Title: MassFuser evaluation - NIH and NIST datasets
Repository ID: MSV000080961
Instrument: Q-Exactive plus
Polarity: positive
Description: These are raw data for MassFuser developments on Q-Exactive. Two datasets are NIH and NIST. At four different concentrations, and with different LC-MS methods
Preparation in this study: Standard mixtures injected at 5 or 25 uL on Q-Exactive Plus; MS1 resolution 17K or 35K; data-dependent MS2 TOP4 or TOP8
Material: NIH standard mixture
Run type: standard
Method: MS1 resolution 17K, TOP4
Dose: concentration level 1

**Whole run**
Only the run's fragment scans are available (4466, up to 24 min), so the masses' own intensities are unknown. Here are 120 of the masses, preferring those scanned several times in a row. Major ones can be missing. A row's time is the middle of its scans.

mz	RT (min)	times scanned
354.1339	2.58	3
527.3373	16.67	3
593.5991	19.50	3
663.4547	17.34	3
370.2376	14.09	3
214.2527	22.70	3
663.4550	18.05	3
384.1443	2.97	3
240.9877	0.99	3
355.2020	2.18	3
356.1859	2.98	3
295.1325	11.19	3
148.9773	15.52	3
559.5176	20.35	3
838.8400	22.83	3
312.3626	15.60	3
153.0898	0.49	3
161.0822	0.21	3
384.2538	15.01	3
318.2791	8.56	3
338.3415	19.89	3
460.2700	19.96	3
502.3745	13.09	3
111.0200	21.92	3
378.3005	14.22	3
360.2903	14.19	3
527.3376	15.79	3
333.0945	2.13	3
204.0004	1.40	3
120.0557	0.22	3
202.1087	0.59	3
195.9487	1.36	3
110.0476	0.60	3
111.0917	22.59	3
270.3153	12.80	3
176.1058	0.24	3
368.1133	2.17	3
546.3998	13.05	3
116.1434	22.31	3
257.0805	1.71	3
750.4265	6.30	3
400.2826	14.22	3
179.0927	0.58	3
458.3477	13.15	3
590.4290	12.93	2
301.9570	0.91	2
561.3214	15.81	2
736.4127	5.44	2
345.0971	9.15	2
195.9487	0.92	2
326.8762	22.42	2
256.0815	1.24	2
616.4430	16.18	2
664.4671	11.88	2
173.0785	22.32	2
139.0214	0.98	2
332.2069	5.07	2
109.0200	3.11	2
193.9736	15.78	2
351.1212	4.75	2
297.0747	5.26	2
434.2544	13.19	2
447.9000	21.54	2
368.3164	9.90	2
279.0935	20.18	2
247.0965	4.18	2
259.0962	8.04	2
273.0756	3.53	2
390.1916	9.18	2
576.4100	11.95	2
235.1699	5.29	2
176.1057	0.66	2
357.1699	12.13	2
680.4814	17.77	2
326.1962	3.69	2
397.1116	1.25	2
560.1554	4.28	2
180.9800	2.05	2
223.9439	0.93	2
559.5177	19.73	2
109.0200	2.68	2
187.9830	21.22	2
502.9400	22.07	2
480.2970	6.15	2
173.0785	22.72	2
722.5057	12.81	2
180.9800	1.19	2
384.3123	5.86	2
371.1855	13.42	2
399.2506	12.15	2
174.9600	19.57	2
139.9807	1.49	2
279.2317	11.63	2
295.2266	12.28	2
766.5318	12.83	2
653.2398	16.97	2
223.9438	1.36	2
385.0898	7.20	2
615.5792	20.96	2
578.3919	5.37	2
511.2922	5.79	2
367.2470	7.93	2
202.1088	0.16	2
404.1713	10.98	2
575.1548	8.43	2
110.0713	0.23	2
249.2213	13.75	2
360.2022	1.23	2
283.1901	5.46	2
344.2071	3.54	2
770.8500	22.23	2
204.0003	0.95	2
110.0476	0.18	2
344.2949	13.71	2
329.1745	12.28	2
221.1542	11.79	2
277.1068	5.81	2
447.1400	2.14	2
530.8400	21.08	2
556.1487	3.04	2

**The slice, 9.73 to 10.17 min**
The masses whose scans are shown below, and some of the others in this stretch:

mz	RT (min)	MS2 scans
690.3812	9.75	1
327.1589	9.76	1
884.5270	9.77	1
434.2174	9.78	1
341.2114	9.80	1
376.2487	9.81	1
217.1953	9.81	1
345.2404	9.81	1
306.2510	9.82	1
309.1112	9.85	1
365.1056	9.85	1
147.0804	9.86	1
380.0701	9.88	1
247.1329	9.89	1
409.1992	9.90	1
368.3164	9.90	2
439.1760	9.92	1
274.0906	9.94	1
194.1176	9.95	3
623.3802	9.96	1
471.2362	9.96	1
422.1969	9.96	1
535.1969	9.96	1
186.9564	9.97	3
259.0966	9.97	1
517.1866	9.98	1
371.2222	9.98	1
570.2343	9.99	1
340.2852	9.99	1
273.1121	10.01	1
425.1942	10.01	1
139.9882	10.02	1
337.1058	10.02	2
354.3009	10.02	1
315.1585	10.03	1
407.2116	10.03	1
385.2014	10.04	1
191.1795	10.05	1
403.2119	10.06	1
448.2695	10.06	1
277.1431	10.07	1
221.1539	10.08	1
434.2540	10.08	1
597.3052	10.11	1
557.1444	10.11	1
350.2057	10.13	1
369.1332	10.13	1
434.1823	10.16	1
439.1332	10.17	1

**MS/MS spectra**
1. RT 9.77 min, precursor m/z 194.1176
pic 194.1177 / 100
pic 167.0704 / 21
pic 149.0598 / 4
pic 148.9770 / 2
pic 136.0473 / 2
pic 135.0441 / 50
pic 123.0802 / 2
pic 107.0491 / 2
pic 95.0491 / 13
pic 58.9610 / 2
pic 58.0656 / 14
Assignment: C11H16NO2+; most likely C11H15NO2 as [M+H]+. No structure assigned.
Peak formulas, by exact mass: 58.0656: C3H8N+; 95.0491: C6H7O+ loss of C5H9NO; 107.0491: C7H7O+ loss of C4H9NO; 135.0441: C8H7O2+ loss of C3H9N; 149.0598: C9H9O2+ loss of C2H7N; 194.1177: C11H16NO2+ (precursor)

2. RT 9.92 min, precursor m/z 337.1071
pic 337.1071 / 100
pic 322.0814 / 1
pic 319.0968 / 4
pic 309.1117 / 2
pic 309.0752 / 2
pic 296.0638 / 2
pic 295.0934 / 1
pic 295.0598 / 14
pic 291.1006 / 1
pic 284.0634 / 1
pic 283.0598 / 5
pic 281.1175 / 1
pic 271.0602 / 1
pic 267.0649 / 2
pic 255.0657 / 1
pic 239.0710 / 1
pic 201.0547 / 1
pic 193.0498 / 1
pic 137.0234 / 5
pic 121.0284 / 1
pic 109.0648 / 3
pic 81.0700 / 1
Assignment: C20H16O5, seen as [M+H]+. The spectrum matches Glabrone, CC1(C)C=Cc2c(ccc(-c3coc4cc(O)ccc4c3=O)c2O)O1 (MSI level 2).
Peak formulas, by exact mass: 81.0700: C6H9+; 109.0648: C7H9O+; 137.0234: C7H5O3+; 193.0498: C10H9O4+; 201.0547: C12H9O3+; 239.0710: C15H11O3+ loss of C5H6O2; 255.0657: C15H11O4+ loss of C5H6O; 267.0649: C16H11O4+ loss of C4H6O; 271.0602: C15H11O5+ loss of C5H6; 281.1175: C18H17O3+ loss of C2O2; 283.0598: C16H11O5+ loss of C4H6; 291.1006: C19H15O3+ loss of CH2O2; 295.0598: C17H11O5+ loss of C3H6; 309.0752: C18H13O5+ loss of C2H4; 309.1117: C19H17O4+ loss of CO; 319.0968: C20H15O4+ loss of H2O; 337.1071: C20H17O5+ (precursor)

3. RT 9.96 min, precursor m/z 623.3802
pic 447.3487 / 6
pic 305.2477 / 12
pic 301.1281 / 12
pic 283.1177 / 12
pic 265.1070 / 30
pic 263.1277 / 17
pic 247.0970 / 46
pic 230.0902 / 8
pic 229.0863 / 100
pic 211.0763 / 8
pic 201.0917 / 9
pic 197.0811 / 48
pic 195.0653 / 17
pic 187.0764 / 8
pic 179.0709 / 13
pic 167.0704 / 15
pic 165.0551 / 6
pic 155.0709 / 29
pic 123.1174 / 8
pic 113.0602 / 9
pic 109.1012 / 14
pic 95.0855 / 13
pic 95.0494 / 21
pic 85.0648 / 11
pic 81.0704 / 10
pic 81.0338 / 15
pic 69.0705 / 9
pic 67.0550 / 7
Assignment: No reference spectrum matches. Ranked ion formulas (unconfirmed): C34H55O10+, score 0.61. Top candidate: [M+H]+ of C34H54O10. Under C34H55O10+: assigned product ions: 447.3487 C28H47O4+, 305.2477 C20H33O2+, 301.1281 C14H21O7+, 283.1177 C14H19O6+, 265.1070 C14H17O5+, 263.1277 C15H19O4+, 247.0970 C14H15O4+, 229.0863 C14H13O3+, 211.0763 C14H11O2+, 201.0917 C13H13O2+, 197.0811 C10H13O4+, 195.0653 C10H11O4+, 187.0764 C12H11O2+, 179.0709 C10H11O3+, 167.0704 C9H11O3+, 165.0551 C9H9O3+, 155.0709 C8H11O3+, 123.1174 C9H15+, 113.0602 C6H9O2+, 109.1012 C8H13+, 95.0855 C7H11+, 95.0494 C6H7O+, 85.0648 C5H9O+, 81.0704 C6H9+, 81.0338 C5H5O+, 69.0705 C5H9+, 67.0550 C5H7+.

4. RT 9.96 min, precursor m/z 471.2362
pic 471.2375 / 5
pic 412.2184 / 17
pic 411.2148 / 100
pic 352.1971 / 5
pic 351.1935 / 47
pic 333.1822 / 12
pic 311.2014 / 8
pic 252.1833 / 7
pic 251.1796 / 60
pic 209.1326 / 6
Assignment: C25H36NaO7+; most likely C25H36O7 as [M+Na]+. No structure assigned.
Peak formulas, by exact mass: 209.1326: C16H17+; 251.1796: C19H23+; 311.2014: C21H27O2+; 333.1822: C21H26NaO2+; 351.1935: C21H28NaO3+; 411.2148: C23H32NaO5+ loss of C2H4O2; 471.2375: C25H36NaO7+ (precursor)

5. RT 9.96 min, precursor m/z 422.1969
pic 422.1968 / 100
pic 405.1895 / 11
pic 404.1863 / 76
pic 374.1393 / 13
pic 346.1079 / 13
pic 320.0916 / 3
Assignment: C25H28NO5+; most likely C25H27NO5 as [M+H]+. No structure assigned.
Peak formulas, by exact mass: 374.1393: C23H20NO4+; 404.1863: C25H26NO4+ loss of H2O; 422.1968: C25H28NO5+ (precursor)

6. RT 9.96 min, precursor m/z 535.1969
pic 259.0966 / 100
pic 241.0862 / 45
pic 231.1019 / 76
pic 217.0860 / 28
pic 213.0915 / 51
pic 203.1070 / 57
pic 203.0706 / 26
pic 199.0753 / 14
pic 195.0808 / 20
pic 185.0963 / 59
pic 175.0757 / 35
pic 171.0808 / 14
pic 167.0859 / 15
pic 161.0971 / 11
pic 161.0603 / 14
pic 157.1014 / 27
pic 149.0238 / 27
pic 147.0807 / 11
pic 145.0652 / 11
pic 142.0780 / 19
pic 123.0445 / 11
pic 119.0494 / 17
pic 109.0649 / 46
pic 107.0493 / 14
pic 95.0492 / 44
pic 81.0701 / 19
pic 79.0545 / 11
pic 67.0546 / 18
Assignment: Ion formula C30H31O9+; adduct and structure open.
Peak formulas, by exact mass: 67.0546: C5H7+; 79.0545: C6H7+; 81.0701: C6H9+; 95.0492: C6H7O+; 107.0493: C7H7O+; 109.0649: C7H9O+; 119.0494: C8H7O+; 123.0445: C7H7O2+; 142.0780: C11H10+•; 145.0652: C10H9O+; 147.0807: C10H11O+; 149.0238: C8H5O3+; 157.1014: C12H13+; 161.0603: C10H9O2+; 161.0971: C11H13O+; 167.0859: C13H11+; 171.0808: C12H11O+; 175.0757: C11H11O2+; 185.0963: C13H13O+; 195.0808: C14H11O+; 199.0753: C13H11O2+; 203.0706: C12H11O3+; 203.1070: C13H15O2+; 213.0915: C14H13O2+; 217.0860: C13H13O3+; 231.1019: C14H15O3+; 241.0862: C15H13O3+; 259.0966: C15H15O4+

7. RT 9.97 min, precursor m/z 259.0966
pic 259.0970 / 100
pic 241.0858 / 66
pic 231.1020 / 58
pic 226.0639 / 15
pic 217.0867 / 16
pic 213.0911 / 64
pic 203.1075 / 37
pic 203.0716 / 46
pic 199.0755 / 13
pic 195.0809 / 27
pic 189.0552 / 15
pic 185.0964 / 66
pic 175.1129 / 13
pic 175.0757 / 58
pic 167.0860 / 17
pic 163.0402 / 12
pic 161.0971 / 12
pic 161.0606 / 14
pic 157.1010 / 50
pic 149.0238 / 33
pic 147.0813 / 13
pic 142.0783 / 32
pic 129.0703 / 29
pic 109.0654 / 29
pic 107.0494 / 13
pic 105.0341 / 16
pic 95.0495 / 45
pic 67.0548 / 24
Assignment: Ion formula C15H15O4+; adduct and structure open.
Peak formulas, by exact mass: 67.0548: C5H7+; 95.0495: C6H7O+; 105.0341: C7H5O+; 107.0494: C7H7O+; 109.0654: C7H9O+; 129.0703: C10H9+; 142.0783: C11H10+•; 147.0813: C10H11O+; 149.0238: C8H5O3+; 157.1010: C12H13+; 161.0606: C10H9O2+ loss of C5H6O2; 161.0971: C11H13O+ loss of C4H2O3; 167.0860: C13H11+ loss of C2H4O4; 175.0757: C11H11O2+ loss of C4H4O2; 185.0964: C13H13O+ loss of C2H2O3; 189.0552: C11H9O3+ loss of C4H6O; 195.0809: C14H11O+ loss of CH2O2 + H2O; 199.0755: C13H11O2+ loss of C2H4O2; 203.1075: C13H15O2+ loss of C2O2; 213.0911: C14H13O2+ loss of CH2O2; 217.0867: C13H13O3+ loss of C2H2O; 231.1020: C14H15O3+ loss of CO; 241.0858: C15H13O3+ loss of H2O; 259.0970: C15H15O4+ (precursor)

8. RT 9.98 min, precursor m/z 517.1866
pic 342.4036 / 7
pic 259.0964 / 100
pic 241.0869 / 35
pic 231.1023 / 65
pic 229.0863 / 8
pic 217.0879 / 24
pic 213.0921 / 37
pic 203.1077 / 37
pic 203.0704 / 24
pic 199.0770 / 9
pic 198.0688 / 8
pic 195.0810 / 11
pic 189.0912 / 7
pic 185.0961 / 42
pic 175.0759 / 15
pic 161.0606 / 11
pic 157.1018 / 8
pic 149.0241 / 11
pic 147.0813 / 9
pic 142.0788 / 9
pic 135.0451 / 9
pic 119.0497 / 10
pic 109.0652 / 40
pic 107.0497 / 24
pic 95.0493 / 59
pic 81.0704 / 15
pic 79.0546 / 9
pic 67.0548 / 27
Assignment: Tentative composition C30H29O8+.
Peak formulas, by exact mass: 67.0548: C5H7+; 79.0546: C6H7+; 81.0704: C6H9+; 95.0493: C6H7O+; 107.0497: C7H7O+; 109.0652: C7H9O+; 119.0497: C8H7O+; 135.0451: C8H7O2+; 147.0813: C10H11O+; 149.0241: C8H5O3+; 157.1018: C12H13+; 161.0606: C10H9O2+; 175.0759: C11H11O2+; 185.0961: C13H13O+; 189.0912: C12H13O2+; 195.0810: C14H11O+; 203.0704: C12H11O3+; 203.1077: C13H15O2+; 213.0921: C14H13O2+; 229.0863: C14H13O3+; 231.1023: C14H15O3+; 241.0869: C15H13O3+; 259.0964: C15H15O4+

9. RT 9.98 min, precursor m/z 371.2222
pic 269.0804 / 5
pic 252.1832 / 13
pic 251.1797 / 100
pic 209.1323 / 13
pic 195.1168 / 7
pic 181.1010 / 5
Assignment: Ion formula C23H31O4+; adduct and structure open. Likely class: Prenol lipids.
Peak formulas, by exact mass: 181.1010: C14H13+; 195.1168: C15H15+; 209.1323: C16H17+; 251.1797: C19H23+

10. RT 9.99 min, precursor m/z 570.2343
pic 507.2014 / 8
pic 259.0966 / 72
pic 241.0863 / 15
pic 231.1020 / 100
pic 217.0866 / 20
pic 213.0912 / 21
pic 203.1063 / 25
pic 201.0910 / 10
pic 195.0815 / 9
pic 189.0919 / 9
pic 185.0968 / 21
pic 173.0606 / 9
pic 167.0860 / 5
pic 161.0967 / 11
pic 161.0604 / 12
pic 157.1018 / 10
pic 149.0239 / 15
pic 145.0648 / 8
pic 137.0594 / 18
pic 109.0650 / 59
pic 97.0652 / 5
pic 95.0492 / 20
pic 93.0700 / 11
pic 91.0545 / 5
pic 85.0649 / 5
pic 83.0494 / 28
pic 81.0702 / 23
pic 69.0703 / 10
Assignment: C30H36NO10+; most likely C30H32O10 as [M+NH4]+. No structure assigned.
Peak formulas, by exact mass: 69.0703: C5H9+; 81.0702: C6H9+; 83.0494: C5H7O+; 85.0649: C5H9O+; 91.0545: C7H7+; 93.0700: C7H9+; 95.0492: C6H7O+; 97.0652: C6H9O+; 109.0650: C7H9O+; 137.0594: C8H9O2+; 145.0648: C10H9O+; 149.0239: C8H5O3+; 157.1018: C12H13+; 161.0604: C10H9O2+; 161.0967: C11H13O+; 167.0860: C13H11+; 173.0606: C11H9O2+; 185.0968: C13H13O+; 189.0919: C12H13O2+; 195.0815: C14H11O+; 201.0910: C13H13O2+; 203.1063: C13H15O2+; 213.0912: C14H13O2+; 217.0866: C13H13O3+; 231.1020: C14H15O3+; 241.0863: C15H13O3+; 259.0966: C15H15O4+; 507.2014: C29H31O8+ loss of CH5NO2

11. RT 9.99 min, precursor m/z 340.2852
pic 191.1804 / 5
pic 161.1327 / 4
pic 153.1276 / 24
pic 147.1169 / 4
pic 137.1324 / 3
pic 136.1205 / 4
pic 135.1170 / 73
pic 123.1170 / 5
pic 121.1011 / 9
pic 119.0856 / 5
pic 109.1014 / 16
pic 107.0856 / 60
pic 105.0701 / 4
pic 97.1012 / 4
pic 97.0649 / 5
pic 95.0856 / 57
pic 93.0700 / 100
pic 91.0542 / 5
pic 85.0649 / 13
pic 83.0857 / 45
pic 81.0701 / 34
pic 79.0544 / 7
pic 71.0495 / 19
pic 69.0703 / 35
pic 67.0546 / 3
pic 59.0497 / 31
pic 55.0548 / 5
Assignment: C20H38NO3+; most likely C20H34O3 as [M+NH4]+. No structure assigned.
Peak formulas, by exact mass: 55.0548: C4H7+; 59.0497: C3H7O+; 69.0703: C5H9+; 71.0495: C4H7O+; 79.0544: C6H7+; 81.0701: C6H9+; 83.0857: C6H11+; 85.0649: C5H9O+; 91.0542: C7H7+; 93.0700: C7H9+; 95.0856: C7H11+; 97.0649: C6H9O+; 97.1012: C7H13+; 105.0701: C8H9+; 107.0856: C8H11+; 109.1014: C8H13+; 119.0856: C9H11+; 121.1011: C9H13+; 123.1170: C9H15+; 135.1170: C10H15+; 147.1169: C11H15+; 153.1276: C10H17O+; 191.1804: C14H23+

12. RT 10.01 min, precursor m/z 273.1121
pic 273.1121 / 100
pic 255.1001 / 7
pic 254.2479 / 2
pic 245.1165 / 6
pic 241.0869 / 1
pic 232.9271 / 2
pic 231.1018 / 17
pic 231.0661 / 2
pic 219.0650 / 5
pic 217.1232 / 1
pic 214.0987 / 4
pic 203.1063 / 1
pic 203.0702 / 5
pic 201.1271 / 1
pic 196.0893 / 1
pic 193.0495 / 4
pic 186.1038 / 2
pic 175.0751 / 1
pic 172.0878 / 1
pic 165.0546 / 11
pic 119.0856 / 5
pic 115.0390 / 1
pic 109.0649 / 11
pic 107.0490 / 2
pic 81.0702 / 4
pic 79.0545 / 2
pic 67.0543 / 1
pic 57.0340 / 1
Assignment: Ion formula C16H17O4+; adduct and structure open.
Peak formulas, by exact mass: 57.0340: C3H5O+; 67.0543: C5H7+; 79.0545: C6H7+; 81.0702: C6H9+; 107.0490: C7H7O+; 109.0649: C7H9O+; 115.0390: C5H7O3+; 119.0856: C9H11+; 165.0546: C9H9O3+; 175.0751: C11H11O2+ loss of C5H6O2; 193.0495: C10H9O4+ loss of C6H8; 201.1271: C14H17O+ loss of C2O3; 203.0702: C12H11O3+ loss of C4H6O; 203.1063: C13H15O2+ loss of C3H2O2; 214.0987: C14H14O2+•; 217.1232: C14H17O2+ loss of C2O2; 219.0650: C12H11O4+ loss of C4H6; 231.0661: C13H11O4+ loss of C3H6; 231.1018: C14H15O3+ loss of C2H2O; 241.0869: C15H13O3+ loss of CH4O; 245.1165: C15H17O3+ loss of CO; 273.1121: C16H17O4+ (precursor)

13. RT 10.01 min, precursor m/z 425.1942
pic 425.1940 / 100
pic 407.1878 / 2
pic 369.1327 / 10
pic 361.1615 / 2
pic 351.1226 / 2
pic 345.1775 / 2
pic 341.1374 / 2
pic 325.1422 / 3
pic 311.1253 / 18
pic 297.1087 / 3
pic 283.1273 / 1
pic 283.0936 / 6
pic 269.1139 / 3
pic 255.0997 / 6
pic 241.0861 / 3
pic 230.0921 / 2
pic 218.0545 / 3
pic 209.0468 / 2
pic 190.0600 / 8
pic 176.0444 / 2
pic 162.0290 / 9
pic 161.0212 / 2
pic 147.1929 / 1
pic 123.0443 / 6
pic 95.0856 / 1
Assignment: C23H30NaO6+; most likely C23H30O6 as [M+Na]+. No structure assigned.
Peak formulas, by exact mass: 95.0856: C7H11+; 123.0443: C7H7O2+; 161.0212: C7H6NaO3+; 162.0290: C7H7NaO3+•; 190.0600: C9H11NaO3+•; 218.0545: C10H11NaO4+•; 230.0921: C12H15NaO3+•; 241.0861: C15H13O3+; 255.0997: C14H16NaO3+; 269.1139: C15H18NaO3+; 283.0936: C15H16NaO4+; 297.1087: C16H18NaO4+; 311.1253: C17H20NaO4+; 361.1615: C18H26NaO6+ loss of C5H4; 369.1327: C19H22NaO6+ loss of C4H8; 425.1940: C23H30NaO6+ (precursor)
Candidates for C23H30O6 [M+Na]+, with the chance of each: COc1cc(=O)oc(C2(C)OC2C(C)=CC(C)=CC2(C)OC(C)C3(C)OC23)c1C 0.08; COc1cc(=O)oc(C(C)=CC(C)=CC(C)=CC2(CO)OC(C)C3(C)OC23)c1C (in silico) 0.04; Citreoviridin, COc1cc(=O)oc(C=CC=CC=CC(C)=CC2(C)OC(C)C(C)(O)C2O)c1C 0.04; COc1cc(=O)oc(C(C)=CC(C)=CC2(C)OC2C2(C)OC(C)C3(C)OC32)c1C (in silico) 0.03; something else 0.81

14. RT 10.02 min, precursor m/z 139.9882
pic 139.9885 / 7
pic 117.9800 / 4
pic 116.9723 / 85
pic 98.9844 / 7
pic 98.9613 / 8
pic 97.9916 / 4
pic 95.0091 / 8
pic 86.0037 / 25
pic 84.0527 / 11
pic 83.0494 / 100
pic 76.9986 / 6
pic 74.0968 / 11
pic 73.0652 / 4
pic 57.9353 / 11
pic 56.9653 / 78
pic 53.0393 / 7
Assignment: Reads as inorganic or metal-containing ion.

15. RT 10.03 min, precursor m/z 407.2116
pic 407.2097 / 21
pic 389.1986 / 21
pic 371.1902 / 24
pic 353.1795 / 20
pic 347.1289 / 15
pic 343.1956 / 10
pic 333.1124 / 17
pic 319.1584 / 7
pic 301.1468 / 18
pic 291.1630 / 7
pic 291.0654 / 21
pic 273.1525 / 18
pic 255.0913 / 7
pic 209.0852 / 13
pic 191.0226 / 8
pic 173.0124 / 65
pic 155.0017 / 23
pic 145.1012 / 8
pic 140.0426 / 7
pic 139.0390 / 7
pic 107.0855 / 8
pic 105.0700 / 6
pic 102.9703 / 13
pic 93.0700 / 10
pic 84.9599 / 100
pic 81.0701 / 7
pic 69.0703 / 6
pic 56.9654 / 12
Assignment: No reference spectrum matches. No confident formula. Neutral losses: 2 H2O to 371.1902, 3 H2O to 353.1795. Fragments with one fitting formula: 145.1012 C11H13+, 139.0390 C7H7O3+, 107.0855 C8H11+, 105.0700 C8H9+, 93.0700 C7H9+, 81.0701 C6H9+, 69.0703 C5H9+.

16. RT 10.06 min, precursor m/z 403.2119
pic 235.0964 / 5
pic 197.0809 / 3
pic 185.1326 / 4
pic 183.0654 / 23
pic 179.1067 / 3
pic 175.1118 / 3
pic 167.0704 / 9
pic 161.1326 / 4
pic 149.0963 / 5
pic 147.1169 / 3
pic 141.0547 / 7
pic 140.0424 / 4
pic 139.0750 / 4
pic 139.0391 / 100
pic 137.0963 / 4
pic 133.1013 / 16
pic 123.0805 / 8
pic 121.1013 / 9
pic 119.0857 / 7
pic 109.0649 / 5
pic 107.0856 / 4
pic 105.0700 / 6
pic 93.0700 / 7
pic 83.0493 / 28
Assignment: Elutes with scan 13, and the two masses fit one molecule, C23H30O6, as [M+Na]+ there and [M+H]+ here. That would make the ion C23H31O6+.
Peak formulas, by exact mass: 83.0493: C5H7O+; 93.0700: C7H9+; 105.0700: C8H9+; 109.0649: C7H9O+; 119.0857: C9H11+; 121.1013: C9H13+; 123.0805: C8H11O+; 133.1013: C10H13+; 139.0391: C7H7O3+; 139.0750: C8H11O2+; 141.0547: C7H9O3+; 149.0963: C10H13O+; 167.0704: C9H11O3+; 183.0654: C9H11O4+; 235.0964: C13H15O4+
Candidates, with the chance of each: COc1cc(=O)oc(C2(C)OC2C(C)=CC(C)=CC2(C)OC(C)C3(C)OC23)c1C as [M+H]+ 0.18; COc1cc(=O)oc(C(C)=CC(C)(O)C(O)C(C)=CC2(C)OC(C)C3(C)OC23)c1C as [M+H-H2O]+ 0.05; COc1cc(=O)oc(C(C)(O)C(O)C(C)=CC(C)=CC2(C)OC(C)C3(C)OC23)c1C as [M+H-H2O]+ 0.05; something else 0.72

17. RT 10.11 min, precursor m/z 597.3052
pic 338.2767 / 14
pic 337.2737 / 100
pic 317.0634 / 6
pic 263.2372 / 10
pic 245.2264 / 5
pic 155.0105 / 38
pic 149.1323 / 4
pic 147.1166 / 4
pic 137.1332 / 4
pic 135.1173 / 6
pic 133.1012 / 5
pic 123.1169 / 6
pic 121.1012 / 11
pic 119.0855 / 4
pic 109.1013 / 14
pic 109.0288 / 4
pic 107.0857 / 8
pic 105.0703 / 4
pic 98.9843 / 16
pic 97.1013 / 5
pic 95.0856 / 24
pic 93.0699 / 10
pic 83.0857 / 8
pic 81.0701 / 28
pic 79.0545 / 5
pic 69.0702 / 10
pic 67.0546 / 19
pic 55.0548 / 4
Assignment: A weak lead: LPI 18:2, C27H49O12P, [M+H]+.
Peak formulas, by exact mass: 55.0548: C4H7+; 67.0546: C5H7+; 69.0702: C5H9+; 79.0545: C6H7+; 81.0701: C6H9+; 83.0857: C6H11+; 93.0699: C7H9+; 95.0856: C7H11+; 97.1013: C7H13+; 98.9843: H4O4P+; 107.0857: C8H11+; 109.1013: C8H13+; 119.0855: C9H11+; 121.1012: C9H13+; 123.1169: C9H15+; 133.1012: C10H13+; 135.1173: C10H15+; 147.1166: C11H15+; 149.1323: C11H17+; 155.0105: C3H8O5P+; 245.2264: C18H29+; 263.2372: C18H31O+; 317.0634: C9H18O10P+; 337.2737: C21H37O3+

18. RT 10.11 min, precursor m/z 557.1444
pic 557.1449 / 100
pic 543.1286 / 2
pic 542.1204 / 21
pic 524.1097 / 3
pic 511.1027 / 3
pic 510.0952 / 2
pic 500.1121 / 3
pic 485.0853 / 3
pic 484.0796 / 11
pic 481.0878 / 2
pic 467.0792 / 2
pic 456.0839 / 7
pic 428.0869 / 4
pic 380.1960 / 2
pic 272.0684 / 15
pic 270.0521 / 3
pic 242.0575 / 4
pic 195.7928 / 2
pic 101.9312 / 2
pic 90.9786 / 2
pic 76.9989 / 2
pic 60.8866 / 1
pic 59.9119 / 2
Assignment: Tentative composition C31H25O10+.
Peak formulas, by exact mass: 242.0575: C14H10O4+•; 270.0521: C15H10O5+•; 272.0684: C15H12O5+•; 456.0839: C26H16O8+•; 484.0796: C27H16O9+•; 500.1121: C28H20O9+•; 510.0952: C29H18O9+•; 511.1027: C29H19O9+ loss of C2H6O; 524.1097: C30H20O9+•; 542.1204: C30H22O10+•; 543.1286: C30H23O10+ loss of CH2; 557.1449: C31H25O10+ (precursor)
Candidates for C31H24O10 [M+H]+, with the chance of each: COc1cc(O)c2c(O)c3c(=O)cc(C)oc3cc2c1-c1c(OC)cc(OC)c2c(O)c3c(=O)cc(C)oc3cc12 0.29; Aurasperone D, COc1cc(O)c2c(O)c3c(=O)cc(C)oc3c(-c3c(OC)cc4cc5oc(C)cc(=O)c5c(O)c4c3OC)c2c1 0.04; COc1cc(OC)c2c(O)c3c(=O)cc(C)oc3cc2c1-c1c(OC)c2c(cc(O)c3c(O)cc(C)oc32)cc1=O 0.03; something else 0.64

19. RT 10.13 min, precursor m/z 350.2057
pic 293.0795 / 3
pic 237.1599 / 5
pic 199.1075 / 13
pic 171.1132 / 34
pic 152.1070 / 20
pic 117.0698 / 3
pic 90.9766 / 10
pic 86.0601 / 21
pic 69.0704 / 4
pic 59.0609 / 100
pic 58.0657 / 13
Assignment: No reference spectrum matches. Ranked ion formulas (unconfirmed): C16H29N3NaO4+, score 0.09. Fragments with one fitting formula: 171.1132 C8H15N2O2+, 152.1070 C9H14NO+, 86.0601 C4H8NO+, 59.0609 C2H7N2+, 58.0657 C3H8N+.

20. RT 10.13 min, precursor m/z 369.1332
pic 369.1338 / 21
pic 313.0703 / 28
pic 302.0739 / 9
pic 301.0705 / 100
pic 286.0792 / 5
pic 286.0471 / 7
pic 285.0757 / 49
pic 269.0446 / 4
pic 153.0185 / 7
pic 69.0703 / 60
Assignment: [M+H]+ of C21H20O6; probably COc1c(O)cc(-c2coc3cc(O)cc(O)c3c2=O)cc1CC=C(C)C or a near isomer. Likely class: Isoflavonoids.
Peak formulas, by exact mass: 69.0703: C5H9+; 153.0185: C7H5O4+; 285.0757: C16H13O5+ loss of C5H8O; 301.0705: C16H13O6+ loss of C5H8; 313.0703: C17H13O6+ loss of C4H8; 369.1338: C21H21O6+ (precursor)
Candidates for C21H20O6 [M+H]+, with the chance of each: COc1c(O)cc(-c2coc3cc(O)cc(O)c3c2=O)cc1CC=C(C)C 0.13; 2'-Deoxypiscerythrone, COc1cc(-c2coc3cc(O)cc(O)c3c2=O)cc(CC=C(C)C)c1O 0.03; something else 0.84

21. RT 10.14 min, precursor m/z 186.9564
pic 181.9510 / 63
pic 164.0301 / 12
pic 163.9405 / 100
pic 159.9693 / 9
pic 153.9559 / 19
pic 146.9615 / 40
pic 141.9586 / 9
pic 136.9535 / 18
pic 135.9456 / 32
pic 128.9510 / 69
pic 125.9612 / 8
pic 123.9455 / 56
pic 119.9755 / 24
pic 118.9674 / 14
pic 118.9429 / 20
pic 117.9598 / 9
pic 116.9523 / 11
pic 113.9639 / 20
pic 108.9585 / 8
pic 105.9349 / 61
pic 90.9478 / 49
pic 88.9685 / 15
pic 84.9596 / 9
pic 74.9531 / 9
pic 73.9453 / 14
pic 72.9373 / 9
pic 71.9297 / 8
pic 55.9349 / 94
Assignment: Reads as inorganic or metal-containing ion.

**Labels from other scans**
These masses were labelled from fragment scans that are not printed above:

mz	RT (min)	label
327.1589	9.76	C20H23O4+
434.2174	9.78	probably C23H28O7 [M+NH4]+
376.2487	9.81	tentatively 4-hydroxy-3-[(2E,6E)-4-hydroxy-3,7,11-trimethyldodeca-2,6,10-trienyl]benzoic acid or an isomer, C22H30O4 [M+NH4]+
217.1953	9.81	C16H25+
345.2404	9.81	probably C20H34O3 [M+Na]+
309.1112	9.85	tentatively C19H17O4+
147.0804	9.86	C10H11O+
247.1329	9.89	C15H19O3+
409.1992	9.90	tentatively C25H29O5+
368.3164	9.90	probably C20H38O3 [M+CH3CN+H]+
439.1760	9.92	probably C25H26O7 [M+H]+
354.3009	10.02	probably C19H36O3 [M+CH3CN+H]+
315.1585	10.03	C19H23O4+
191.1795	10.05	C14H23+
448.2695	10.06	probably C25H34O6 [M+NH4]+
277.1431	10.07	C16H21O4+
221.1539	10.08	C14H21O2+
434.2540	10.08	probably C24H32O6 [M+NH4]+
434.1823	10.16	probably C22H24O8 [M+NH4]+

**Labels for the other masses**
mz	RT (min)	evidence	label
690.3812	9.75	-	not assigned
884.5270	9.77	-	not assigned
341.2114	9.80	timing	probably [M+H-H2O]+ of the molecule that gives 376.2487 (C22H30O4)
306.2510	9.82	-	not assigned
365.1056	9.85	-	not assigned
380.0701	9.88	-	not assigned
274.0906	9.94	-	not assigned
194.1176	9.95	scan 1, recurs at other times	probably C11H15NO2 [M+H]+ (perhaps background, or a peak's tail)
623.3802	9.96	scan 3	not assigned
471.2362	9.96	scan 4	probably C25H36O7 [M+Na]+
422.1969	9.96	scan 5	probably C25H27NO5 [M+H]+
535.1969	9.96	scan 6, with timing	probably [M+H-H2O]+ of the molecule that gives 570.2343 (C30H32O10)
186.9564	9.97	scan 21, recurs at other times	probably an inorganic or metal-containing ion (perhaps background, or a peak's tail)
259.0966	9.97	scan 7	C15H15O4+
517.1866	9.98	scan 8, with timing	probably [M+H-2H2O]+ of the molecule that gives 570.2343 (C30H32O10)
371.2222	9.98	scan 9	C23H31O4+
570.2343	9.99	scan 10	probably C30H32O10 [M+NH4]+
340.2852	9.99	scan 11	probably C20H34O3 [M+NH4]+
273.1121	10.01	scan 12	C16H17O4+
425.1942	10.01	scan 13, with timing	probably [M+Na]+ of the molecule that gives 403.2119 (C23H30O6)
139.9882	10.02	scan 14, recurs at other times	probably an inorganic or metal-containing ion (perhaps background, or a peak's tail)
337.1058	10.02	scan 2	putatively Glabrone, C20H16O5 [M+H]+
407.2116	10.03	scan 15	not assigned
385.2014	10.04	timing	probably [M+H-H2O]+ of the molecule that gives 403.2119 (C23H30O6)
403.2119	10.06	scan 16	probably C23H30O6 [M+H]+
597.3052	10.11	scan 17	tentatively LPI 18:2, C27H49O12P [M+H]+
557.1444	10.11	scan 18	tentatively C31H25O10+
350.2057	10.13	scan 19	not assigned
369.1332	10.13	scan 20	likely COc1c(O)cc(-c2coc3cc(O)cc(O)c3c2=O)cc1CC=C(C)C or an isomer, C21H20O6 [M+H]+
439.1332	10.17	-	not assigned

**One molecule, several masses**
- At 9.81 min, 2 masses probably come from one molecule, tentatively 4-hydroxy-3-[(2E,6E)-4-hydroxy-3,7,11-trimethyldodeca-2,6,10-trienyl]benzoic acid or an isomer (C22H30O4): 376.2487 [M+NH4]+ and 341.2114 [M+H-H2O]+.
- At 9.99 min, 3 masses probably come from one molecule, C30H32O10: 570.2343 [M+NH4]+, 535.1969 [M+H-H2O]+ and 517.1866 [M+H-2H2O]+.
- At 10.06 min, 3 masses probably come from one molecule, C23H30O6: 403.2119 [M+H]+, 425.1942 [M+Na]+ and 385.2014 [M+H-H2O]+.